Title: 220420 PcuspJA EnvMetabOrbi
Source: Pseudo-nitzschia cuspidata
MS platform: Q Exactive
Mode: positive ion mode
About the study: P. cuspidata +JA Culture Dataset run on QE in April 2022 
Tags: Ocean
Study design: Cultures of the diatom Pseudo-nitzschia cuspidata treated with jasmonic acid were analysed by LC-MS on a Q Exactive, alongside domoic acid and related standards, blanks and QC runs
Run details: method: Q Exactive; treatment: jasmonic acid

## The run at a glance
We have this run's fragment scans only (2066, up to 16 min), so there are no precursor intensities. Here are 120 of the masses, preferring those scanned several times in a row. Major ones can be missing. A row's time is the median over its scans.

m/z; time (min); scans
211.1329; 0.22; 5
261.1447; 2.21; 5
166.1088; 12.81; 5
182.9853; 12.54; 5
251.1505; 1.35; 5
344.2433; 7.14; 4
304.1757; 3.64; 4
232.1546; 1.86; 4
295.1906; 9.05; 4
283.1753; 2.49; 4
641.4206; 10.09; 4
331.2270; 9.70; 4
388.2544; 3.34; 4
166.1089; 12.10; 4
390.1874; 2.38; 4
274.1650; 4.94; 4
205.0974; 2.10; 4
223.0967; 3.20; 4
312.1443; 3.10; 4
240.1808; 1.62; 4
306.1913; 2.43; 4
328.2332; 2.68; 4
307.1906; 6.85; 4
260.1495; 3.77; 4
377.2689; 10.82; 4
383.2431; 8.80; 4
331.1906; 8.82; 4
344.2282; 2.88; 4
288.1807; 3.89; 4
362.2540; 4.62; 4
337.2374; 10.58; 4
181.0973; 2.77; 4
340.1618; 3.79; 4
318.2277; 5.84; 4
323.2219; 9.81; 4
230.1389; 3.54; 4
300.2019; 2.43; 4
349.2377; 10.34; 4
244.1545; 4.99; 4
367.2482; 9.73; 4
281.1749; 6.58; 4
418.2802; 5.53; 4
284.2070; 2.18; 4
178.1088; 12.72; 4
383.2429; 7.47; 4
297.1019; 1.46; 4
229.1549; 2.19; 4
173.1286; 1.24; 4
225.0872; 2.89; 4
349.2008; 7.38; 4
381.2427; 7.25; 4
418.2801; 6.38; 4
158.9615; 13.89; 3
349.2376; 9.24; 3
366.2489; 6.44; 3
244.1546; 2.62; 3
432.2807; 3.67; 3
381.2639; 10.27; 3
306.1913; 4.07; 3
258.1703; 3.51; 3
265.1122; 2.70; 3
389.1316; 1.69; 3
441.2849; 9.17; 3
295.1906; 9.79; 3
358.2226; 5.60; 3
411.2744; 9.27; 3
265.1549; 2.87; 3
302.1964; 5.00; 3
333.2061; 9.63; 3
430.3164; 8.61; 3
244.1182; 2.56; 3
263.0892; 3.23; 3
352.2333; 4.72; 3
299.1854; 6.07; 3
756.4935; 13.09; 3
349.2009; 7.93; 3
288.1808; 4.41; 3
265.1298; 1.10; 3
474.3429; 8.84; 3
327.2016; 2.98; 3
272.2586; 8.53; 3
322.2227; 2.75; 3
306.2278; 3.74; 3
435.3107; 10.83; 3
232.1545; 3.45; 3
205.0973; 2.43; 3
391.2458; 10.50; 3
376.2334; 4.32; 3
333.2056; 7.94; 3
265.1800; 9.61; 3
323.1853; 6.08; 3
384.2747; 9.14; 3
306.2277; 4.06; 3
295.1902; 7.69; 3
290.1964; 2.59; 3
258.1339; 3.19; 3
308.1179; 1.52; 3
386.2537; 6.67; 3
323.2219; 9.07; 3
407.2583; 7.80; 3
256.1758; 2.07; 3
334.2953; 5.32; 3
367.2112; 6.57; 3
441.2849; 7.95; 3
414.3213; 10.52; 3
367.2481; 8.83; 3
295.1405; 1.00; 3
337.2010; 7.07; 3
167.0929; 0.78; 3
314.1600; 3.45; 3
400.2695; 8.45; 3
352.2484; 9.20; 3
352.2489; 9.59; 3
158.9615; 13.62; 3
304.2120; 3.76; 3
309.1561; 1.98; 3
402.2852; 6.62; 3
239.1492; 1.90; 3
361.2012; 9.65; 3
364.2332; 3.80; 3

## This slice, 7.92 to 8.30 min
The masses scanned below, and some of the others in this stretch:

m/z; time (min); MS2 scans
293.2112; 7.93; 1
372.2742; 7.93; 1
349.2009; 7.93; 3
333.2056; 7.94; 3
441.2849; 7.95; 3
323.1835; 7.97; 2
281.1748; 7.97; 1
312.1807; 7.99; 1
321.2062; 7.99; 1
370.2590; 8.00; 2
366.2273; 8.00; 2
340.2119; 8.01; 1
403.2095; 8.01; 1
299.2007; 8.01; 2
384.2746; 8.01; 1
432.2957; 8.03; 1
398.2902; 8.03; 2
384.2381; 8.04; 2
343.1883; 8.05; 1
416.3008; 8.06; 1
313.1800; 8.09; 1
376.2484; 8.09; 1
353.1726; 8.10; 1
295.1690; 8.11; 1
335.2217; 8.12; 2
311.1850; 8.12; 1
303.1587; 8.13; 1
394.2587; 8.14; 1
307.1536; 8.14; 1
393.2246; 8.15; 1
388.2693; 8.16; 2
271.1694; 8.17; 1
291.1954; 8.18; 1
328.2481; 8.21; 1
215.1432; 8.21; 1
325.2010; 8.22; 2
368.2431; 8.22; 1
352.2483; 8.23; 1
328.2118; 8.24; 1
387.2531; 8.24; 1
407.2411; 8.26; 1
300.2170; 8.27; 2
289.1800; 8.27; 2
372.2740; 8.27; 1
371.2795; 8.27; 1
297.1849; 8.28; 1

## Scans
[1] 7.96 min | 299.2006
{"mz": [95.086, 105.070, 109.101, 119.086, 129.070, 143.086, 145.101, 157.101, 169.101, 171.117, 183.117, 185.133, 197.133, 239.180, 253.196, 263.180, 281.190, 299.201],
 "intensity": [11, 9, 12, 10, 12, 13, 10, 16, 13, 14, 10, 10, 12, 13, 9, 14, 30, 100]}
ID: The ion is C20H27O2+.
Fragment ions: 95.086 = C7H11+; 105.070 = C8H9+; 109.101 = C8H13+; 119.086 = C9H11+; 129.070 = C10H9+; 143.086 = C11H11+; 145.101 = C11H13+; 157.101 = C12H13+; 169.101 = C13H13+; 171.117 = C13H15+; 183.117 = C14H15+; 185.133 = C14H17+; 197.133 = C15H17+; 239.180 = C18H23+ (loss of C2H4O2); 253.196 = C19H25+ (loss of CH2O2); 263.180 = C20H23+ (loss of 2 H2O); 281.190 = C20H25O+ (loss of H2O); 299.201 = precursor

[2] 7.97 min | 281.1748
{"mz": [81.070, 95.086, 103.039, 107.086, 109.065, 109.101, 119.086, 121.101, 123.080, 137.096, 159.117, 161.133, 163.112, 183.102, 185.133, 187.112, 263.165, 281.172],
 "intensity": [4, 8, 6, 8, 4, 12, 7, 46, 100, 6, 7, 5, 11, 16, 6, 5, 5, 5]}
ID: The ion is C16H25O4+.
Fragment ions: 81.070 = C6H9+; 95.086 = C7H11+; 103.039 = C4H7O3+; 107.086 = C8H11+; 109.065 = C7H9O+; 109.101 = C8H13+; 119.086 = C9H11+; 161.133 = C12H17+; 163.112 = C11H15O+; 183.102 = C10H15O3+ (loss of C6H10O); 185.133 = C14H17+; 187.112 = C13H15O+; 263.165 = C16H23O3+ (loss of H2O); 281.172 = precursor

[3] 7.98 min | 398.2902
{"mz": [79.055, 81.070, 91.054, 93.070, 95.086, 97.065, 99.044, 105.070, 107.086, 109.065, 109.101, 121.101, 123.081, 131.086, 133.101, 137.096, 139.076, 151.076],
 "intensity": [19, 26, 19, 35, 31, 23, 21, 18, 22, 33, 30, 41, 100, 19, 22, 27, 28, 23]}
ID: The ion is C22H40NO5+.
Fragment ions: 79.055 = C6H7+; 81.070 = C6H9+; 91.054 = C7H7+; 93.070 = C7H9+; 95.086 = C7H11+; 97.065 = C6H9O+; 99.044 = C5H7O2+; 105.070 = C8H9+; 107.086 = C8H11+; 109.065 = C7H9O+; 109.101 = C8H13+; 131.086 = C10H11+; 139.076 = C8H11O2+; 151.076 = C9H11O2+

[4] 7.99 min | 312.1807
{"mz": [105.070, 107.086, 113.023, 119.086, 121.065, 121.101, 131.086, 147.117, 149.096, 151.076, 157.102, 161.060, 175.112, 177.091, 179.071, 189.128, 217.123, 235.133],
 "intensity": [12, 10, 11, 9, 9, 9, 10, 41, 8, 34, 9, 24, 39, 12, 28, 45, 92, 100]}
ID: The ion is C16H26NO5+.
Fragment ions: 105.070 = C8H9+; 107.086 = C8H11+; 113.023 = C5H5O3+; 119.086 = C9H11+; 121.065 = C8H9O+; 131.086 = C10H11+; 147.117 = C11H15+; 149.096 = C10H13O+; 151.076 = C9H11O2+; 157.102 = C12H13+; 161.060 = C10H9O2+; 175.112 = C12H15O+; 177.091 = C11H13O2+; 179.071 = C10H11O3+; 189.128 = C13H17O+; 217.123 = C14H17O2+; 235.133 = C14H19O3+ (loss of C2H7NO2)

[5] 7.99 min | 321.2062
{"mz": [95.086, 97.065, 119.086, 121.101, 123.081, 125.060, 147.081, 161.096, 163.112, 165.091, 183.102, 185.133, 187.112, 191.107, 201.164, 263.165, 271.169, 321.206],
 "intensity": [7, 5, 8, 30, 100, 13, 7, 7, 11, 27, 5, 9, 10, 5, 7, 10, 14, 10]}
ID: The ion is C19H29O4+.
Fragment ions: 95.086 = C7H11+; 97.065 = C6H9O+; 119.086 = C9H11+; 125.060 = C7H9O2+; 147.081 = C10H11O+; 161.096 = C11H13O+; 163.112 = C11H15O+; 165.091 = C10H13O2+; 183.102 = C10H15O3+; 185.133 = C14H17+; 187.112 = C13H15O+; 191.107 = C12H15O2+; 201.164 = C15H21+; 263.165 = C16H23O3+ (loss of C3H6O); 271.169 = C18H23O2+; 321.206 = precursor

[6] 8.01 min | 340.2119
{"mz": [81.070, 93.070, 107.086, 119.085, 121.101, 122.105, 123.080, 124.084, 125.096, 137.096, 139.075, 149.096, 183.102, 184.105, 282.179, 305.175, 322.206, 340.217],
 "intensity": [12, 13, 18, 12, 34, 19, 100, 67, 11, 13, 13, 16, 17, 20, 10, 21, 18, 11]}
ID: Best ion formula, uncertain: C18H30NO5+.
Fragment ions: 81.070 = C6H9+; 93.070 = C7H9+; 107.086 = C8H11+; 119.085 = C9H11+; 125.096 = C8H13O+; 139.075 = C8H11O2+; 149.096 = C10H13O+; 183.102 = C10H15O3+; 305.175 = C18H25O4+ (loss of H2O + NH3)

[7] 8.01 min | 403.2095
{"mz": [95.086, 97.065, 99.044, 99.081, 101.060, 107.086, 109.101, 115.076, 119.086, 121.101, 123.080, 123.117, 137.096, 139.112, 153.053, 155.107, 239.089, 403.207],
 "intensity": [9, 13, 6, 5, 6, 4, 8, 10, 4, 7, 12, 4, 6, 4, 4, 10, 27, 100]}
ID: Fragments with one fitting formula: 155.107 C9H15O2+, 139.112 C9H15O+, 123.117 C9H15+, 119.086 C9H11+, 115.076 C6H11O2+, 109.101 C8H13+, 107.086 C8H11+, 101.060 C5H9O2+, 99.081 C6H11O+, 99.044 C5H7O2+, 97.065 C6H9O+, 95.086 C7H11+. Ranked ion formulas (unconfirmed): C21H32NaO6+ 0.11.

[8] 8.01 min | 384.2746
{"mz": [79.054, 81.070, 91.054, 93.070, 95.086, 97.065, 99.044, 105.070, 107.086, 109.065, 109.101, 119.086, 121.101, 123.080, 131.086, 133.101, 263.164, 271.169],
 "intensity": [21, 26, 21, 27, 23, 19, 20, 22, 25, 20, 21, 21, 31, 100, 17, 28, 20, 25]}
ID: Best ion formula, uncertain: C21H38NO5+.
Fragment ions: 79.054 = C6H7+; 81.070 = C6H9+; 91.054 = C7H7+; 93.070 = C7H9+; 95.086 = C7H11+; 97.065 = C6H9O+; 99.044 = C5H7O2+; 105.070 = C8H9+; 107.086 = C8H11+; 109.065 = C7H9O+; 109.101 = C8H13+; 119.086 = C9H11+; 131.086 = C10H11+; 271.169 = C18H23O2+

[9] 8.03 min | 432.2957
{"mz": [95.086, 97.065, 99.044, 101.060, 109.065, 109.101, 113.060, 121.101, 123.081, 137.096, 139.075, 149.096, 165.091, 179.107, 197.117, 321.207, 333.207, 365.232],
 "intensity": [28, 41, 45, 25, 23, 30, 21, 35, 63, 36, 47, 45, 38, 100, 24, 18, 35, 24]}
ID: C22H42NO7+; most likely C22H38O7 as [M+NH4]+. No structure assigned.
Fragment ions: 95.086 = C7H11+; 97.065 = C6H9O+; 99.044 = C5H7O2+; 101.060 = C5H9O2+; 109.065 = C7H9O+; 109.101 = C8H13+; 113.060 = C6H9O2+; 139.075 = C8H11O2+; 149.096 = C10H13O+; 165.091 = C10H13O2+; 179.107 = C11H15O2+; 197.117 = C11H17O3+; 321.207 = C19H29O4+; 333.207 = C20H29O4+; 365.232 = C21H33O5+

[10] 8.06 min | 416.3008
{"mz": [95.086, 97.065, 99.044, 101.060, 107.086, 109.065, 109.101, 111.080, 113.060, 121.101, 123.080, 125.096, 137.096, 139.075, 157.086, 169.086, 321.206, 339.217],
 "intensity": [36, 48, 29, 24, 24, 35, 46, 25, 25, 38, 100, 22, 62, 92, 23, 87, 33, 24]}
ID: The ion is C22H42NO6+. This ion alone may not settle the call.
Fragment ions: 95.086 = C7H11+; 97.065 = C6H9O+; 99.044 = C5H7O2+; 101.060 = C5H9O2+; 107.086 = C8H11+; 109.065 = C7H9O+; 109.101 = C8H13+; 111.080 = C7H11O+; 113.060 = C6H9O2+; 125.096 = C8H13O+; 139.075 = C8H11O2+; 157.086 = C8H13O3+; 169.086 = C9H13O3+; 321.206 = C19H29O4+; 339.217 = C19H31O5+

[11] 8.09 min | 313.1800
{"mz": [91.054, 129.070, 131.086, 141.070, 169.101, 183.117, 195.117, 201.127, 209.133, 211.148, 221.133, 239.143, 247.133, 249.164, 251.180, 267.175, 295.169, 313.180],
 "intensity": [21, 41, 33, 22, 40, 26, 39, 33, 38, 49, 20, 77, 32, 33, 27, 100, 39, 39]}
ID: The ion is C20H25O3+.
Fragment ions: 91.054 = C7H7+; 129.070 = C10H9+; 131.086 = C10H11+; 141.070 = C11H9+; 169.101 = C13H13+; 183.117 = C14H15+; 195.117 = C15H15+; 201.127 = C14H17O+; 209.133 = C16H17+; 211.148 = C16H19+; 221.133 = C17H17+ (loss of C3H8O3); 239.143 = C17H19O+ (loss of C3H6O2); 247.133 = C15H19O3+ (loss of C5H6); 249.164 = C19H21+ (loss of CH2O2 + H2O); 251.180 = C19H23+ (loss of CH2O3); 267.175 = C19H23O+ (loss of CH2O2); 295.169 = C20H23O2+ (loss of H2O); 313.180 = precursor

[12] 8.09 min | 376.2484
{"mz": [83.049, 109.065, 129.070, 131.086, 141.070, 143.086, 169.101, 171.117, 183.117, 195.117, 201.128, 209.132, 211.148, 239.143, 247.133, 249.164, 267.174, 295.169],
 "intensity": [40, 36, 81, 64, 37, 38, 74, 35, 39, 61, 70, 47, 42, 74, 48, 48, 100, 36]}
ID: C22H34NO4+; most likely C22H30O4 as [M+NH4]+. No structure assigned.
Fragment ions: 83.049 = C5H7O+; 109.065 = C7H9O+; 129.070 = C10H9+; 131.086 = C10H11+; 141.070 = C11H9+; 143.086 = C11H11+; 169.101 = C13H13+; 171.117 = C13H15+; 183.117 = C14H15+; 195.117 = C15H15+; 201.128 = C14H17O+; 211.148 = C16H19+; 247.133 = C15H19O3+; 249.164 = C19H21+; 267.174 = C19H23O+; 295.169 = C20H23O2+

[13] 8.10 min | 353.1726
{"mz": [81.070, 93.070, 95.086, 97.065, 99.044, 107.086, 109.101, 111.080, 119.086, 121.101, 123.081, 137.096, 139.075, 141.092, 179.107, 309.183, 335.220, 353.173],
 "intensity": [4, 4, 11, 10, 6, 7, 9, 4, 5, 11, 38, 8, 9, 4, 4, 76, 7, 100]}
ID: C20H26NaO4+; most likely C20H26O4 as [M+Na]+. No structure assigned.
Fragment ions: 81.070 = C6H9+; 93.070 = C7H9+; 95.086 = C7H11+; 97.065 = C6H9O+; 99.044 = C5H7O2+; 107.086 = C8H11+; 109.101 = C8H13+; 111.080 = C7H11O+; 119.086 = C9H11+; 139.075 = C8H11O2+; 141.092 = C8H13O2+; 179.107 = C11H15O2+; 309.183 = C19H26NaO2+ (loss of CO2); 353.173 = precursor

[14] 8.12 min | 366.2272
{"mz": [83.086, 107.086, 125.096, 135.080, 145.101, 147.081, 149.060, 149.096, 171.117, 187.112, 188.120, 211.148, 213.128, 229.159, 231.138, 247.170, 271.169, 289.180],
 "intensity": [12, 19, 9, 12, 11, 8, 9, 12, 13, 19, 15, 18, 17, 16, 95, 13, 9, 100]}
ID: C20H32NO5+; most likely C20H28O5 as [M+NH4]+. No structure assigned.
Fragment ions: 83.086 = C6H11+; 107.086 = C8H11+; 125.096 = C8H13O+; 135.080 = C9H11O+; 145.101 = C11H13+; 147.081 = C10H11O+; 149.060 = C9H9O2+; 149.096 = C10H13O+; 171.117 = C13H15+; 187.112 = C13H15O+; 188.120 = C13H16O+•; 229.159 = C16H21O+; 231.138 = C15H19O2+; 247.170 = C16H23O2+; 271.169 = C18H23O2+; 289.180 = C18H25O3+ (loss of C2H7NO2)

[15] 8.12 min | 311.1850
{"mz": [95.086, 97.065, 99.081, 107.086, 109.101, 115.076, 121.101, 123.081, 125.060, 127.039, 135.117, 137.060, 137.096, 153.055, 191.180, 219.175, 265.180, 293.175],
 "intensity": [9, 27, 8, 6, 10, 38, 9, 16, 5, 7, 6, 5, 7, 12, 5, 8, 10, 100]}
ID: Best ion formula, uncertain: C17H27O5+.
Fragment ions: 95.086 = C7H11+; 97.065 = C6H9O+; 99.081 = C6H11O+; 107.086 = C8H11+; 109.101 = C8H13+; 115.076 = C6H11O2+; 125.060 = C7H9O2+; 127.039 = C6H7O3+; 135.117 = C10H15+; 137.060 = C8H9O2+; 153.055 = C8H9O3+; 191.180 = C14H23+; 219.175 = C15H23O+ (loss of C2H4O4); 265.180 = C16H25O3+ (loss of CH2O2); 293.175 = C17H25O4+ (loss of H2O)

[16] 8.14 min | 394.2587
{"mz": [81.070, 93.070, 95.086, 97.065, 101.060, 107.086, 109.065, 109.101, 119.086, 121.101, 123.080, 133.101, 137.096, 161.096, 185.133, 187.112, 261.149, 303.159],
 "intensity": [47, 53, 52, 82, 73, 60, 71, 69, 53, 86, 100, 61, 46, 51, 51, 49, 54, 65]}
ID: Best ion formula, uncertain: C22H36NO5+.
Fragment ions: 81.070 = C6H9+; 93.070 = C7H9+; 95.086 = C7H11+; 97.065 = C6H9O+; 101.060 = C5H9O2+; 107.086 = C8H11+; 109.065 = C7H9O+; 109.101 = C8H13+; 119.086 = C9H11+; 161.096 = C11H13O+; 185.133 = C14H17+; 187.112 = C13H15O+; 261.149 = C16H21O3+

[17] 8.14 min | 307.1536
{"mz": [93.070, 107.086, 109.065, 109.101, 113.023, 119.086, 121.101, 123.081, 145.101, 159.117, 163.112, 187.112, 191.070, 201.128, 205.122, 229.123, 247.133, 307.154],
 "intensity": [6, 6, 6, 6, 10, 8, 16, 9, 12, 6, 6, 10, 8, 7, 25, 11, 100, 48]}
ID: The ion is C17H23O5+.
Fragment ions: 93.070 = C7H9+; 107.086 = C8H11+; 109.065 = C7H9O+; 109.101 = C8H13+; 113.023 = C5H5O3+; 119.086 = C9H11+; 145.101 = C11H13+; 163.112 = C11H15O+; 187.112 = C13H15O+; 191.070 = C11H11O3+; 201.128 = C14H17O+; 205.122 = C13H17O2+; 229.123 = C15H17O2+ (loss of C2H6O3); 247.133 = C15H19O3+ (loss of C2H4O2); 307.154 = precursor

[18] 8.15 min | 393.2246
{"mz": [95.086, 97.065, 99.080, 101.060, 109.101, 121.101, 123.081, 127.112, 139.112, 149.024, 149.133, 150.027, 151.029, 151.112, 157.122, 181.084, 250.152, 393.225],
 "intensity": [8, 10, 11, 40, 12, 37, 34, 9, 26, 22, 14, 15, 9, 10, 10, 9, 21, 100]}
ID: C20H34NaO6+; most likely C20H34O6 as [M+Na]+. No structure assigned. This ion alone may not settle the call.
Fragment ions: 95.086 = C7H11+; 97.065 = C6H9O+; 99.080 = C6H11O+; 101.060 = C5H9O2+; 109.101 = C8H13+; 127.112 = C8H15O+; 139.112 = C9H15O+; 149.024 = C8H5O3+; 149.133 = C11H17+; 151.112 = C10H15O+; 157.122 = C9H17O2+; 181.084 = C8H14NaO3+; 393.225 = precursor

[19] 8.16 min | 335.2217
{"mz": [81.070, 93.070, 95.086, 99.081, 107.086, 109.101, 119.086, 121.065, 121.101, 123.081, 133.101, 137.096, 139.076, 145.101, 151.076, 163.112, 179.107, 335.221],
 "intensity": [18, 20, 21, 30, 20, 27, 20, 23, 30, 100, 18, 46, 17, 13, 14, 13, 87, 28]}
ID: The ion is C20H31O4+.
Fragment ions: 81.070 = C6H9+; 93.070 = C7H9+; 95.086 = C7H11+; 99.081 = C6H11O+; 107.086 = C8H11+; 109.101 = C8H13+; 119.086 = C9H11+; 121.065 = C8H9O+; 139.076 = C8H11O2+; 145.101 = C11H13+; 151.076 = C9H11O2+; 163.112 = C11H15O+; 179.107 = C11H15O2+; 335.221 = precursor

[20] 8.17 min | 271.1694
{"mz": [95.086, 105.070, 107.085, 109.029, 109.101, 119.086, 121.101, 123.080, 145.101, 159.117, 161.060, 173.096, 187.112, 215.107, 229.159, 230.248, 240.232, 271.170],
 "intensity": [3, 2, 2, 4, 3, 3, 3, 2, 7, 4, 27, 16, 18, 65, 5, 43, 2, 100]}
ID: The ion is C18H23O2+.
Fragment ions: 95.086 = C7H11+; 109.029 = C6H5O2+; 109.101 = C8H13+; 119.086 = C9H11+; 145.101 = C11H13+; 161.060 = C10H9O2+; 173.096 = C12H13O+ (loss of C6H10O); 187.112 = C13H15O+ (loss of C5H8O); 215.107 = C14H15O2+ (loss of C4H8); 229.159 = C16H21O+ (loss of C2H2O); 271.170 = precursor

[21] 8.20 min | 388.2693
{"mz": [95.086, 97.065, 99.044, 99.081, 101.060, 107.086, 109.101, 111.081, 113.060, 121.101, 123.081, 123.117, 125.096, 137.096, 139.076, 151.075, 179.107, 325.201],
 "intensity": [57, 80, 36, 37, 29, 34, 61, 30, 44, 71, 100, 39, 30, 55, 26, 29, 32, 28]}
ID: C20H38NO6+; most likely C20H34O6 as [M+NH4]+. No structure assigned.
Fragment ions: 95.086 = C7H11+; 97.065 = C6H9O+; 99.044 = C5H7O2+; 99.081 = C6H11O+; 101.060 = C5H9O2+; 107.086 = C8H11+; 109.101 = C8H13+; 111.081 = C7H11O+; 113.060 = C6H9O2+; 123.117 = C9H15+; 125.096 = C8H13O+; 139.076 = C8H11O2+; 151.075 = C9H11O2+; 179.107 = C11H15O2+; 325.201 = C18H29O5+

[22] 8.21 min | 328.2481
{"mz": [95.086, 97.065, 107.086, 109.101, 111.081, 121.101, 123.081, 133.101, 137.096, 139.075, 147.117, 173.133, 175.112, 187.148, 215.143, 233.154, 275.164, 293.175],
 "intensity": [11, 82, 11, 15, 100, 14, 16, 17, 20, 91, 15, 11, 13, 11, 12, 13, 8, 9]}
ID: Best ion formula, uncertain: C18H34NO4+.
Fragment ions: 95.086 = C7H11+; 97.065 = C6H9O+; 107.086 = C8H11+; 109.101 = C8H13+; 111.081 = C7H11O+; 139.075 = C8H11O2+; 147.117 = C11H15+; 173.133 = C13H17+; 175.112 = C12H15O+; 215.143 = C15H19O+; 233.154 = C15H21O2+

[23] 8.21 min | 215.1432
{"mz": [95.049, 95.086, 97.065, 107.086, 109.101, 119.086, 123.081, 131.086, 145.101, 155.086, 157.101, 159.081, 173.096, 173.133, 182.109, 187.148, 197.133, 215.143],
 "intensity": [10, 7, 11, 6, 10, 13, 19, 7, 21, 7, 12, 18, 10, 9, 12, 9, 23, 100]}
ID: The ion is C15H19O+. Likely class: Prenol lipids.
Fragment ions: 95.049 = C6H7O+; 95.086 = C7H11+; 97.065 = C6H9O+; 107.086 = C8H11+; 109.101 = C8H13+; 119.086 = C9H11+ (loss of C6H8O); 131.086 = C10H11+ (loss of C5H8O); 145.101 = C11H13+ (loss of C4H6O); 155.086 = C12H11+ (loss of C3H8O); 157.101 = C12H13+ (loss of C3H6O); 159.081 = C11H11O+ (loss of C4H8); 173.096 = C12H13O+ (loss of C3H6); 173.133 = C13H17+ (loss of C2H2O); 182.109 = C14H14+•; 187.148 = C14H19+ (loss of CO); 197.133 = C15H17+ (loss of H2O); 215.143 = precursor

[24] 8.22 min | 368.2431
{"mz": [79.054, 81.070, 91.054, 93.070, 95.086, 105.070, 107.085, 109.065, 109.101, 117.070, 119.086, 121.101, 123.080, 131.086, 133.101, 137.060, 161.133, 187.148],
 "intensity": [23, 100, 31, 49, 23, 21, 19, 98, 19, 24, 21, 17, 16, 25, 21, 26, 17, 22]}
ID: C20H34NO5+; most likely C20H30O5 as [M+NH4]+. No structure assigned.
Fragment ions: 79.054 = C6H7+; 81.070 = C6H9+; 91.054 = C7H7+; 93.070 = C7H9+; 95.086 = C7H11+; 105.070 = C8H9+; 107.085 = C8H11+; 109.065 = C7H9O+; 109.101 = C8H13+; 117.070 = C9H9+; 119.086 = C9H11+; 131.086 = C10H11+; 137.060 = C8H9O2+; 161.133 = C12H17+; 187.148 = C14H19+

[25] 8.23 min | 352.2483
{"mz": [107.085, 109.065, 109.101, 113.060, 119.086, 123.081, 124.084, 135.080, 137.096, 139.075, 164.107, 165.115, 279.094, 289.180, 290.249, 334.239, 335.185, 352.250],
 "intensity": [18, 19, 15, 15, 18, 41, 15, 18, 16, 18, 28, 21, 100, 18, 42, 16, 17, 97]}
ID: Best ion formula, uncertain: C20H34NO4+.
Fragment ions: 107.085 = C8H11+; 109.065 = C7H9O+; 109.101 = C8H13+; 113.060 = C6H9O2+; 119.086 = C9H11+; 135.080 = C9H11O+; 139.075 = C8H11O2+; 164.107 = C10H14NO+; 165.115 = C10H15NO+•; 289.180 = C18H25O3+; 290.249 = C19H32NO+ (loss of CH2O3); 334.239 = C20H32NO3+ (loss of H2O); 352.250 = precursor

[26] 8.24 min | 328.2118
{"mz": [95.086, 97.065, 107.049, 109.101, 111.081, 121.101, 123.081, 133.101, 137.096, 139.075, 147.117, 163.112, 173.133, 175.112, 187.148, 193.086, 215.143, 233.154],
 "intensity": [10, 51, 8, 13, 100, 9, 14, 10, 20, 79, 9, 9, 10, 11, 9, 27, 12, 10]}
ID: C17H30NO5+; most likely C17H26O5 as [M+NH4]+. No structure assigned.
Fragment ions: 95.086 = C7H11+; 97.065 = C6H9O+; 107.049 = C7H7O+; 109.101 = C8H13+; 111.081 = C7H11O+; 139.075 = C8H11O2+; 147.117 = C11H15+; 163.112 = C11H15O+; 173.133 = C13H17+; 175.112 = C12H15O+; 187.148 = C14H19+; 215.143 = C15H19O+; 233.154 = C15H21O2+

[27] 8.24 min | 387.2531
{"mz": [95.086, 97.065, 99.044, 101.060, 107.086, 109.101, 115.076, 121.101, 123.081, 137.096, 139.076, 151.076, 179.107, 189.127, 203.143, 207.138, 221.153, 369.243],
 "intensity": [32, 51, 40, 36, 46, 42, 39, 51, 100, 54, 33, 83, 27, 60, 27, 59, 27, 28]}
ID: The ion is C24H35O4+.
Fragment ions: 95.086 = C7H11+; 97.065 = C6H9O+; 99.044 = C5H7O2+; 101.060 = C5H9O2+; 107.086 = C8H11+; 109.101 = C8H13+; 115.076 = C6H11O2+; 139.076 = C8H11O2+; 151.076 = C9H11O2+; 179.107 = C11H15O2+; 189.127 = C13H17O+; 203.143 = C14H19O+; 207.138 = C13H19O2+; 221.153 = C14H21O2+; 369.243 = C24H33O3+ (loss of H2O)

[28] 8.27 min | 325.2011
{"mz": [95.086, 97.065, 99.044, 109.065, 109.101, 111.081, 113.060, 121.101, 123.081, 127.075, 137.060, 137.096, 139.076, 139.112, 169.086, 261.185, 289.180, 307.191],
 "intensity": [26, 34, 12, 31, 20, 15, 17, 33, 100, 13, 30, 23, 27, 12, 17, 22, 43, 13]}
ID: Best ion formula, uncertain: C18H29O5+.
Fragment ions: 95.086 = C7H11+; 97.065 = C6H9O+; 99.044 = C5H7O2+; 109.065 = C7H9O+; 109.101 = C8H13+; 111.081 = C7H11O+; 113.060 = C6H9O2+; 127.075 = C7H11O2+; 137.060 = C8H9O2+; 139.076 = C8H11O2+; 139.112 = C9H15O+; 169.086 = C9H13O3+; 261.185 = C17H25O2+ (loss of CH2O2 + H2O); 289.180 = C18H25O3+ (loss of 2 H2O); 307.191 = C18H27O4+ (loss of H2O)

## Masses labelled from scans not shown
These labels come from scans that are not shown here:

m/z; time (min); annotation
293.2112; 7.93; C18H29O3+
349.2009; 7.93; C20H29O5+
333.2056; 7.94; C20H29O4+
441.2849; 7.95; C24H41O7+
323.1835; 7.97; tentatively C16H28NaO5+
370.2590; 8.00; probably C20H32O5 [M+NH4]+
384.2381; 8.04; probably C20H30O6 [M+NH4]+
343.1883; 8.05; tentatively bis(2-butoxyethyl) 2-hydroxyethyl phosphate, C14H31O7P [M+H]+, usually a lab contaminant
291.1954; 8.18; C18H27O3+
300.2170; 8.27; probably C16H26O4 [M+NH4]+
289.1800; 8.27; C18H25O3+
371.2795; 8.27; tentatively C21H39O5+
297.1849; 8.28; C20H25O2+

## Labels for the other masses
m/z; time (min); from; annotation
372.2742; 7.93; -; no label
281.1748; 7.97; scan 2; C16H25O4+
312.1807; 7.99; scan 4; C16H26NO5+
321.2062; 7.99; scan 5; C19H29O4+
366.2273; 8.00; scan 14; probably C20H28O5 [M+NH4]+
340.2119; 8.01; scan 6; tentatively C18H30NO5+
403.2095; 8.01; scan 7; no label
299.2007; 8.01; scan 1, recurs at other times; C20H27O2+ (perhaps background, or a peak's tail)
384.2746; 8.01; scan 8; tentatively C21H38NO5+
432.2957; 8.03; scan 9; probably C22H38O7 [M+NH4]+
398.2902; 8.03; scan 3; C22H40NO5+
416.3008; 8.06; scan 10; probably C22H42NO6+
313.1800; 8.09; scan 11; C20H25O3+
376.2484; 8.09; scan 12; probably C22H30O4 [M+NH4]+
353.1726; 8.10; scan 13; probably C20H26O4 [M+Na]+
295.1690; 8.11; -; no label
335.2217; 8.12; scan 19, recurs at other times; C20H31O4+ (perhaps background, or a peak's tail)
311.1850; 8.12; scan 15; tentatively C17H27O5+
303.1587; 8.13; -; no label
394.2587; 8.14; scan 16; tentatively C22H36NO5+
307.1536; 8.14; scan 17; C17H23O5+
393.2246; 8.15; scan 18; probably C20H34O6 [M+Na]+
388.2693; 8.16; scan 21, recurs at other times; probably C20H34O6 [M+NH4]+ (perhaps background, or a peak's tail)
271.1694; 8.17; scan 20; C18H23O2+
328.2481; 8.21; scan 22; tentatively C18H34NO4+
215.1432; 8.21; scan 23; C15H19O+
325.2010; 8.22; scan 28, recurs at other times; tentatively C18H29O5+ (perhaps background, or a peak's tail)
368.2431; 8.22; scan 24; probably C20H30O5 [M+NH4]+
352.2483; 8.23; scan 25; tentatively C20H34NO4+
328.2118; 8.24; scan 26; probably C17H26O5 [M+NH4]+
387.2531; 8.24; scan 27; C24H35O4+
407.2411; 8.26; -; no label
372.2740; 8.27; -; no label